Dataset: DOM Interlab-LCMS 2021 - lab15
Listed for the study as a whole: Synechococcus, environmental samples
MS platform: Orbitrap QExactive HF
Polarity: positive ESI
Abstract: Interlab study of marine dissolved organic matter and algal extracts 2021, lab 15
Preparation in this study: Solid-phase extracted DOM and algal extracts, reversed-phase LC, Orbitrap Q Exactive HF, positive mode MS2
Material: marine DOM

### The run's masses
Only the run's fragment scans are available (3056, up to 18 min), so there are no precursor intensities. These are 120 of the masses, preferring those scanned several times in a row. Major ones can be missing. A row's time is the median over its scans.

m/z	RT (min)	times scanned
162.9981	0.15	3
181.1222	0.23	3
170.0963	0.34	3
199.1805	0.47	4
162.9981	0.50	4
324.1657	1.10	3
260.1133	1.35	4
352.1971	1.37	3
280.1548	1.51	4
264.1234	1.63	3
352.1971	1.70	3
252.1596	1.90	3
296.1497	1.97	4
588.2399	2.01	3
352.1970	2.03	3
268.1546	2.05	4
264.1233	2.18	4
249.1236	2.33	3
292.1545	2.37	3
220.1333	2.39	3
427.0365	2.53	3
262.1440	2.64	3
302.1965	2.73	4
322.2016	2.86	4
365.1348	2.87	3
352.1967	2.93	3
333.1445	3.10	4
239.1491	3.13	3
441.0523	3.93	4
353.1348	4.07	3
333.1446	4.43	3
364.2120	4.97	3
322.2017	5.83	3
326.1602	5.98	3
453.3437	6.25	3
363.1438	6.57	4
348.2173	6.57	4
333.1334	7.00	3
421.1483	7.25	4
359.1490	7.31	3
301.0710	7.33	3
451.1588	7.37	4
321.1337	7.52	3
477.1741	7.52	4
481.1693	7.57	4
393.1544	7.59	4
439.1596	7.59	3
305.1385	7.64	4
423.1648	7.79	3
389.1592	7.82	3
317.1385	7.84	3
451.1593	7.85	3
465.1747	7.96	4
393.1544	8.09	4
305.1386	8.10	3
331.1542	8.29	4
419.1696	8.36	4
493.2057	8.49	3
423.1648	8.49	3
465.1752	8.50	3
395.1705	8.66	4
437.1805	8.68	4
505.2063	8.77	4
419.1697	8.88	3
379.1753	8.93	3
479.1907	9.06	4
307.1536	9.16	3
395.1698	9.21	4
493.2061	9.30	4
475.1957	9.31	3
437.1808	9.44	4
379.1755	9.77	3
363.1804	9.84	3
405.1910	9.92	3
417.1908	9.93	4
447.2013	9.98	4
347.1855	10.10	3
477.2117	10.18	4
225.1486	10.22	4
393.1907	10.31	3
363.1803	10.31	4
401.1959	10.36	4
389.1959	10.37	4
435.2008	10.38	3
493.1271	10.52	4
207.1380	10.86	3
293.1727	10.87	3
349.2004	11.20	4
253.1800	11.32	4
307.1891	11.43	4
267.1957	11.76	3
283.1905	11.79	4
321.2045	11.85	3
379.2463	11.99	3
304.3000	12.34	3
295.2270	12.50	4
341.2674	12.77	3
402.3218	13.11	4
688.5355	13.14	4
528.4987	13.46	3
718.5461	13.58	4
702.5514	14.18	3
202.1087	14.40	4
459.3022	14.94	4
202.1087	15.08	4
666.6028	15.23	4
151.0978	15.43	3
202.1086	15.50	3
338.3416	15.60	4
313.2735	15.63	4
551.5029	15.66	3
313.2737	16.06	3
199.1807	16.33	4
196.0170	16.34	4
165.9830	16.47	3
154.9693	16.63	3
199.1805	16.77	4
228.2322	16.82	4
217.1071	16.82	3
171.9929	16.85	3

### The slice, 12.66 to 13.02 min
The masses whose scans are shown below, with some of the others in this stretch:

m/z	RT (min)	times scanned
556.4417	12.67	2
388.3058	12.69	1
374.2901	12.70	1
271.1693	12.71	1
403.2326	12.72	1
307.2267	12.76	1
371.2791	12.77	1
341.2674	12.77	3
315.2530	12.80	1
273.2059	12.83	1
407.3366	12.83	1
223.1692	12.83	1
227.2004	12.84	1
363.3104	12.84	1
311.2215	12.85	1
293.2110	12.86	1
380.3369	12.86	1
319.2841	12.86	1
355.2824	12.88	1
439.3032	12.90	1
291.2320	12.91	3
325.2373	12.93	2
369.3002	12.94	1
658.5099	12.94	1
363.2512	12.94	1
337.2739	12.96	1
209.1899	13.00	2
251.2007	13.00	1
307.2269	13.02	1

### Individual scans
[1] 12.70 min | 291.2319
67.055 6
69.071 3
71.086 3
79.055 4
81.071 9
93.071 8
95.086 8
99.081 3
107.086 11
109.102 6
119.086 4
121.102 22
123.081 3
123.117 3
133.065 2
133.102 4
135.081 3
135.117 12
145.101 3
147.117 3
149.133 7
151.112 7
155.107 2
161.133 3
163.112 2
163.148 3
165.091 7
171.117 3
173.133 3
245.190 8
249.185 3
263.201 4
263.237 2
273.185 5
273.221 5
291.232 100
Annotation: Composition C19H31O2+; not identified further. (p = 1.00).
Annotated peaks: 291.232 C19H31O2+ (precursor) | 273.221 C19H29O+ (H2O lost) | 263.237 C18H31O+ (CO lost) | 263.201 C17H27O2+ (C2H4 lost) | 249.185 C16H25O2+ (C3H6 lost) | 245.190 C17H25O+ (C2H6O lost) | 173.133 C13H17+ | 165.091 C10H13O2+ | 163.148 C12H19+ | 163.112 C11H15O+ | 161.133 C12H17+ | 155.107 C9H15O2+ | 151.112 C10H15O+ | 149.133 C11H17+ | 147.117 C11H15+ | 145.101 C11H13+ | 135.117 C10H15+ | 135.081 C9H11O+ | 133.102 C10H13+ | 133.065 C9H9O+ | 123.117 C9H15+ | 123.081 C8H11O+ | 121.102 C9H13+ | 119.086 C9H11+ | 109.102 C8H13+ | 107.086 C8H11+ | 99.081 C6H11O+ | 95.086 C7H11+ | 93.071 C7H9+ | 81.071 C6H9+ | 79.055 C6H7+ | 71.086 C5H11+ | 69.071 C5H9+ | 67.055 C5H7+

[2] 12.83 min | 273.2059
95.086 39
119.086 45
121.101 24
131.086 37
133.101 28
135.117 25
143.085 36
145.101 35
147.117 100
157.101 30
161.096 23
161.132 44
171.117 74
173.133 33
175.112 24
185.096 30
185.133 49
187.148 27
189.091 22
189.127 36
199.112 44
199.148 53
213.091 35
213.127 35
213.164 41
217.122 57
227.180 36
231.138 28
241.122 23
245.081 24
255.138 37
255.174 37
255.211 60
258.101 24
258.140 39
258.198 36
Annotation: Ion formula probably C15H29O4+.

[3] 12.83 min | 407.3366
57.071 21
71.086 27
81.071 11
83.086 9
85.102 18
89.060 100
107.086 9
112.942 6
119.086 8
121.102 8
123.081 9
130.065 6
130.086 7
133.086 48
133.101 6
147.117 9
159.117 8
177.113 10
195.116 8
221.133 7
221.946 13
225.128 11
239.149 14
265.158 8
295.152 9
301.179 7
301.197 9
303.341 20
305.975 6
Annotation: Tentatively Laureth-5, CCCCCCCCCCCCOCCOCCOCCOCCOCCO or a related isomer (C22H46O6, [M+H]+). (p = 0.50). Likely class: Organooxygen compounds.
Candidates for C22H46O6 [M+H]+, with the chance of each: Laureth-5, CCCCCCCCCCCCOCCOCCOCCOCCOCCO: 0.35 | CCCCCCCCC(C)CCOCCOCCOCCOCCOCCO: 0.06 | none of these: 0.59
Annotated peaks: 239.149 C10H23O6+ | 159.117 C12H15+ | 147.117 C11H15+ | 133.101 C10H13+ | 123.081 C8H11O+ | 121.102 C9H13+ | 119.086 C9H11+ | 107.086 C8H11+ | 85.102 C6H13+ | 83.086 C6H11+ | 81.071 C6H9+ | 71.086 C5H11+ | 57.071 C4H9+

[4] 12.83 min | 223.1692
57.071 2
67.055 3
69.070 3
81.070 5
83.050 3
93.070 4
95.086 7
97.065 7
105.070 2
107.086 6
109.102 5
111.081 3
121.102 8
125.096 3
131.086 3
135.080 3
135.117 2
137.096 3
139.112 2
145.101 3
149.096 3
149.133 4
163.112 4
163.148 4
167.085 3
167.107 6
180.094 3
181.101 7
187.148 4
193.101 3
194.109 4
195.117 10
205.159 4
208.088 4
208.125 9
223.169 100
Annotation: Ion formula probably C14H23O2+. (p = 0.75).
Annotated peaks: 223.169 C14H23O2+ (precursor) | 205.159 C14H21O+ (H2O lost) | 187.148 C14H19+ (2 H2O lost) | 167.107 C10H15O2+ (C4H8 lost) | 163.148 C12H19+ (C2H4O2 lost) | 163.112 C11H15O+ (C3H8O lost) | 149.133 C11H17+ (C3H6O2 lost) | 149.096 C10H13O+ (C4H10O lost) | 145.101 C11H13+ | 139.112 C9H15O+ (C5H8O lost) | 137.096 C9H13O+ (C5H10O lost) | 135.117 C10H15+ (C4H8O2 lost) | 135.080 C9H11O+ (C5H12O lost) | 125.096 C8H13O+ (C6H10O lost) | 121.102 C9H13+ | 111.081 C7H11O+ | 109.102 C8H13+ | 107.086 C8H11+ | 105.070 C8H9+ | 97.065 C6H9O+ | 95.086 C7H11+ | 93.070 C7H9+ | 83.050 C5H7O+ | 81.070 C6H9+ | 69.070 C5H9+ | 67.055 C5H7+ | 57.071 C4H9+

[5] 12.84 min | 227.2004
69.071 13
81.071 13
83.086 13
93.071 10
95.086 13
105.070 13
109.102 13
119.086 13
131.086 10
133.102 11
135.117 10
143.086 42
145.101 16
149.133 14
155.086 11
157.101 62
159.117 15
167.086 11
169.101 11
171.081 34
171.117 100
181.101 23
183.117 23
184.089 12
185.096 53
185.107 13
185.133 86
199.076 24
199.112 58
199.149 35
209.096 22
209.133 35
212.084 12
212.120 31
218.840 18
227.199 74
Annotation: Ion formula probably C14H27O2+. Another ion of the same compound would help confirm this.

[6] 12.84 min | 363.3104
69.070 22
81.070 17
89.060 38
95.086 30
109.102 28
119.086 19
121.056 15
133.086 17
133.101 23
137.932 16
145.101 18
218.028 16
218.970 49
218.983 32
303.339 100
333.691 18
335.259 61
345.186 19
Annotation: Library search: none. Formula: undetermined. By mass alone: 145.101 C11H13+, 133.101 C10H13+, 119.086 C9H11+, 109.102 C8H13+, 95.086 C7H11+, 89.060 C4H9O2+, 81.070 C6H9+, 69.070 C5H9+. Often a marker: 89.060 (polyethylene glycol unit); isomers are possible.

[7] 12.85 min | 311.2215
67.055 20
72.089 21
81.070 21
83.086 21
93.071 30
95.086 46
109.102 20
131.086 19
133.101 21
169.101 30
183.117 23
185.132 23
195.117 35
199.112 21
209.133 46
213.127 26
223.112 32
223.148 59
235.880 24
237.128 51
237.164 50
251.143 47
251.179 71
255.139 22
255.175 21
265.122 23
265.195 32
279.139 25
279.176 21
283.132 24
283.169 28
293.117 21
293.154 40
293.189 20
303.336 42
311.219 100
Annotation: Ion formula probably C18H31O4+. This scan alone may not settle the call.

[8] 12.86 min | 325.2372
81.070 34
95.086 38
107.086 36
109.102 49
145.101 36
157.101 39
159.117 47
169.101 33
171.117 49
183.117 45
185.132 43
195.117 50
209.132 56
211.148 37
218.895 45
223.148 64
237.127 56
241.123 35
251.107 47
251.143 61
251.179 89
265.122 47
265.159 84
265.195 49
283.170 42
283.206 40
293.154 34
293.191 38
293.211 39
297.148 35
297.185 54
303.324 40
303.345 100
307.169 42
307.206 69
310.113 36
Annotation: Ion formula probably C19H33O4+. This scan alone may not settle the call.

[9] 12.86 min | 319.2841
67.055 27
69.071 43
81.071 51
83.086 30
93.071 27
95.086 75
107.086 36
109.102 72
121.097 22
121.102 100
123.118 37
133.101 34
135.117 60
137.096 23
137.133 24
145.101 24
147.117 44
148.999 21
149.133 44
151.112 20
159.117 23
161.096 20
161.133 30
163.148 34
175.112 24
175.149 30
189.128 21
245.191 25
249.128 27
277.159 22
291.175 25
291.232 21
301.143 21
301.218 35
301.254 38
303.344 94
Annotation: Ion C18H39O4+, likely [M+H]+ of C18H38O4; structure open. This scan alone may not settle the call. (p = 0.77).
Annotated peaks: 175.149 C13H19+ | 163.148 C12H19+ | 161.133 C12H17+ | 151.112 C10H15O+ | 149.133 C11H17+ | 147.117 C11H15+ | 137.133 C10H17+ | 137.096 C9H13O+ | 135.117 C10H15+ | 133.101 C10H13+ | 123.118 C9H15+ | 121.102 C9H13+ | 109.102 C8H13+ | 107.086 C8H11+ | 95.086 C7H11+ | 93.071 C7H9+ | 83.086 C6H11+ | 81.071 C6H9+ | 69.071 C5H9+ | 67.055 C5H7+

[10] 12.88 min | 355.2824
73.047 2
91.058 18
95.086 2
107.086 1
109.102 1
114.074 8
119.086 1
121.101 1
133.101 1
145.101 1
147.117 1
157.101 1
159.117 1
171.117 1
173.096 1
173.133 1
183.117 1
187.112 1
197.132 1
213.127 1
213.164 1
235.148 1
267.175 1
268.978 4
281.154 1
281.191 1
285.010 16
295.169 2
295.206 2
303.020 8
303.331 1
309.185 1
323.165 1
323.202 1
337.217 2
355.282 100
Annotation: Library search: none. Formula: undetermined. By mass alone: 145.101 C11H13+, 133.101 C10H13+, 121.101 C9H13+, 119.086 C9H11+, 109.102 C8H13+, 107.086 C8H11+, 95.086 C7H11+.

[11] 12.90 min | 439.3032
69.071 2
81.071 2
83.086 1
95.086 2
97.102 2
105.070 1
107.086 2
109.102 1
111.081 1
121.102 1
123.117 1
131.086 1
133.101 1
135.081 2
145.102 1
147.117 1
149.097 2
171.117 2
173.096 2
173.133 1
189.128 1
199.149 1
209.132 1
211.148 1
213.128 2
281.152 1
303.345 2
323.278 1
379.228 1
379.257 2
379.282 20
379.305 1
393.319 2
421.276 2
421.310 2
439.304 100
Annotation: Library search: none. Formula: undetermined. Losses from the precursor: C2H4O2 to 379.282. By mass alone: 173.133 C13H17+, 171.117 C13H15+, 149.097 C10H13O+, 147.117 C11H15+, 145.102 C11H13+, 135.081 C9H11O+, 133.101 C10H13+, 131.086 C10H11+, 123.117 C9H15+, 121.102 C9H13+, 111.081 C7H11O+, 109.102 C8H13+, 107.086 C8H11+, 105.070 C8H9+, 97.102 C7H13+, 95.086 C7H11+, 83.086 C6H11+, 81.071 C6H9+, 69.071 C5H9+.

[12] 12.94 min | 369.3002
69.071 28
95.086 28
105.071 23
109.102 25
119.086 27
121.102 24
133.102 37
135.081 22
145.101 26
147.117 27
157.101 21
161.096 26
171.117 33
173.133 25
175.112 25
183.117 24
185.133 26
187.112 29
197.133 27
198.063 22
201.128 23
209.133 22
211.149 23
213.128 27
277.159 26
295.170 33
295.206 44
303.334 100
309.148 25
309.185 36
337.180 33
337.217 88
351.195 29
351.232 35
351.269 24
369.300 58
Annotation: Ion formula probably C22H41O4+.

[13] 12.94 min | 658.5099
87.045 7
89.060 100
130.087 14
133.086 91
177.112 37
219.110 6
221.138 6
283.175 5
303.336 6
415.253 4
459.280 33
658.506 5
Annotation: Ion C33H72NO11+, likely [M+NH4]+ of C33H68O11; structure open. (p = 0.76). Likely class: Organooxygen compounds.
Candidates for C33H68O11 [M+NH4]+, with the chance of each: C13-Alcohol-10-ethoxylate, CCCCCCCCCCCCCOCCOCCOCCOCCOCCOCCOCCOCCOCCOCCO: 0.23 | CCCCCCCCCCCC(C)OCCOCCOCCOCCOCCOCCOCCOCCOCCOCCO: 0.20 | CC(C)CCCCCCCCCCOCCOCCOCCOCCOCCOCCOCCOCCOCCOCCO: 0.05 | none of these: 0.52
Annotated peaks: 658.506 C33H72NO11+ (precursor) | 459.280 C20H43O11+ | 283.175 C12H27O7+ | 221.138 C10H21O5+ | 177.112 C8H17O4+ | 133.086 C6H13O3+ | 89.060 C4H9O2+ | 87.045 C4H7O2+

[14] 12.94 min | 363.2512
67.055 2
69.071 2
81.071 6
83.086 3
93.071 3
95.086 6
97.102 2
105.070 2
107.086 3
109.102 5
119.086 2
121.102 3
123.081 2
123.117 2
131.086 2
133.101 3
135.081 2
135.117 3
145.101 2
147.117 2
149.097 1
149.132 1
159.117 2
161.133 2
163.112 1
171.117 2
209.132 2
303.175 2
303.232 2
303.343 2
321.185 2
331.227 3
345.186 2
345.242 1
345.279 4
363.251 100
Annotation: Ion formula probably C20H36NaO4+. (p = 0.64).
Annotated peaks: 363.251 C20H36NaO4+ (precursor) | 345.242 C20H34NaO3+ (H2O lost) | 303.232 C20H31O2+ | 171.117 C13H15+ | 163.112 C11H15O+ | 161.133 C12H17+ | 159.117 C12H15+ | 149.132 C11H17+ | 149.097 C10H13O+ | 147.117 C11H15+ | 145.101 C11H13+ | 135.117 C10H15+ | 135.081 C9H11O+ | 133.101 C10H13+ | 131.086 C10H11+ | 123.117 C9H15+ | 123.081 C8H11O+ | 121.102 C9H13+ | 119.086 C9H11+ | 109.102 C8H13+ | 107.086 C8H11+ | 105.070 C8H9+ | 97.102 C7H13+ | 95.086 C7H11+ | 93.071 C7H9+ | 83.086 C6H11+ | 81.071 C6H9+ | 69.071 C5H9+ | 67.055 C5H7+

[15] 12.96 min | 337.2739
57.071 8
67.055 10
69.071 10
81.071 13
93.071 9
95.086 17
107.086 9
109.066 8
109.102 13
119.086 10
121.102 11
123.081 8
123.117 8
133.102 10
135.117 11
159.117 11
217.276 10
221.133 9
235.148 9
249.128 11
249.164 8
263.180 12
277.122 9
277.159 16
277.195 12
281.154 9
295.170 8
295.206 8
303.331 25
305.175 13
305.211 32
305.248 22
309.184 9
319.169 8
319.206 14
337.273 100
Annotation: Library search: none. Formula: undetermined. Losses from the precursor: CH4O to 305.248. By mass alone: 135.117 C10H15+, 133.102 C10H13+, 123.117 C9H15+, 123.081 C8H11O+, 121.102 C9H13+, 119.086 C9H11+, 109.102 C8H13+, 109.066 C7H9O+, 107.086 C8H11+, 95.086 C7H11+, 93.071 C7H9+, 81.071 C6H9+, 69.071 C5H9+, 67.055 C5H7+, 57.071 C4H9+.

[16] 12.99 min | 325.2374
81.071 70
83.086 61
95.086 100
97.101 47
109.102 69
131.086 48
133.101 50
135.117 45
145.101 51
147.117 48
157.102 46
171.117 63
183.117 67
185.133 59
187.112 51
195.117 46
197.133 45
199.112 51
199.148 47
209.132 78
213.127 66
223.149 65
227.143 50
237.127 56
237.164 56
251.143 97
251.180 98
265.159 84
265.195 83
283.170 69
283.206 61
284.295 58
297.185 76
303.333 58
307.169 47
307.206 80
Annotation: Ion formula probably C19H33O4+.

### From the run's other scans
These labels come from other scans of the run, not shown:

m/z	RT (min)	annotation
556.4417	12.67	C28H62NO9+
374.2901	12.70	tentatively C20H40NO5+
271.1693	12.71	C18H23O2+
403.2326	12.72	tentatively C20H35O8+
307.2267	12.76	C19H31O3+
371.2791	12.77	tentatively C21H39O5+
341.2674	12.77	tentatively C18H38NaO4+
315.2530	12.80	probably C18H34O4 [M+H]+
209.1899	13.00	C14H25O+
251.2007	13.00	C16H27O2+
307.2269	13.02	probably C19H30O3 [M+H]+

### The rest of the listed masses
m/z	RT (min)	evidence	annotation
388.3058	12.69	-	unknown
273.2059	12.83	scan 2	tentatively C15H29O4+
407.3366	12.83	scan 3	tentatively Laureth-5 or an isomer, C22H46O6 [M+H]+, usually a lab contaminant
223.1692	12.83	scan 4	tentatively C14H23O2+
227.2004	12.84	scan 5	tentatively C14H27O2+
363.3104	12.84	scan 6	unknown
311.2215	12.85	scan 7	tentatively C18H31O4+
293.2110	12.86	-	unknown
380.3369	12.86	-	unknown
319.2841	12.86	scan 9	probably C18H38O4 [M+H]+
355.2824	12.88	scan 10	unknown
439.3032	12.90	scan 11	unknown
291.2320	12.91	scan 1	C19H31O2+
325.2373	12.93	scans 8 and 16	tentatively C19H33O4+
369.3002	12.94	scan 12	tentatively C22H41O4+
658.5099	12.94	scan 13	probably C33H68O11 [M+NH4]+
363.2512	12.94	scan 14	tentatively C20H36NaO4+
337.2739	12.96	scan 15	unknown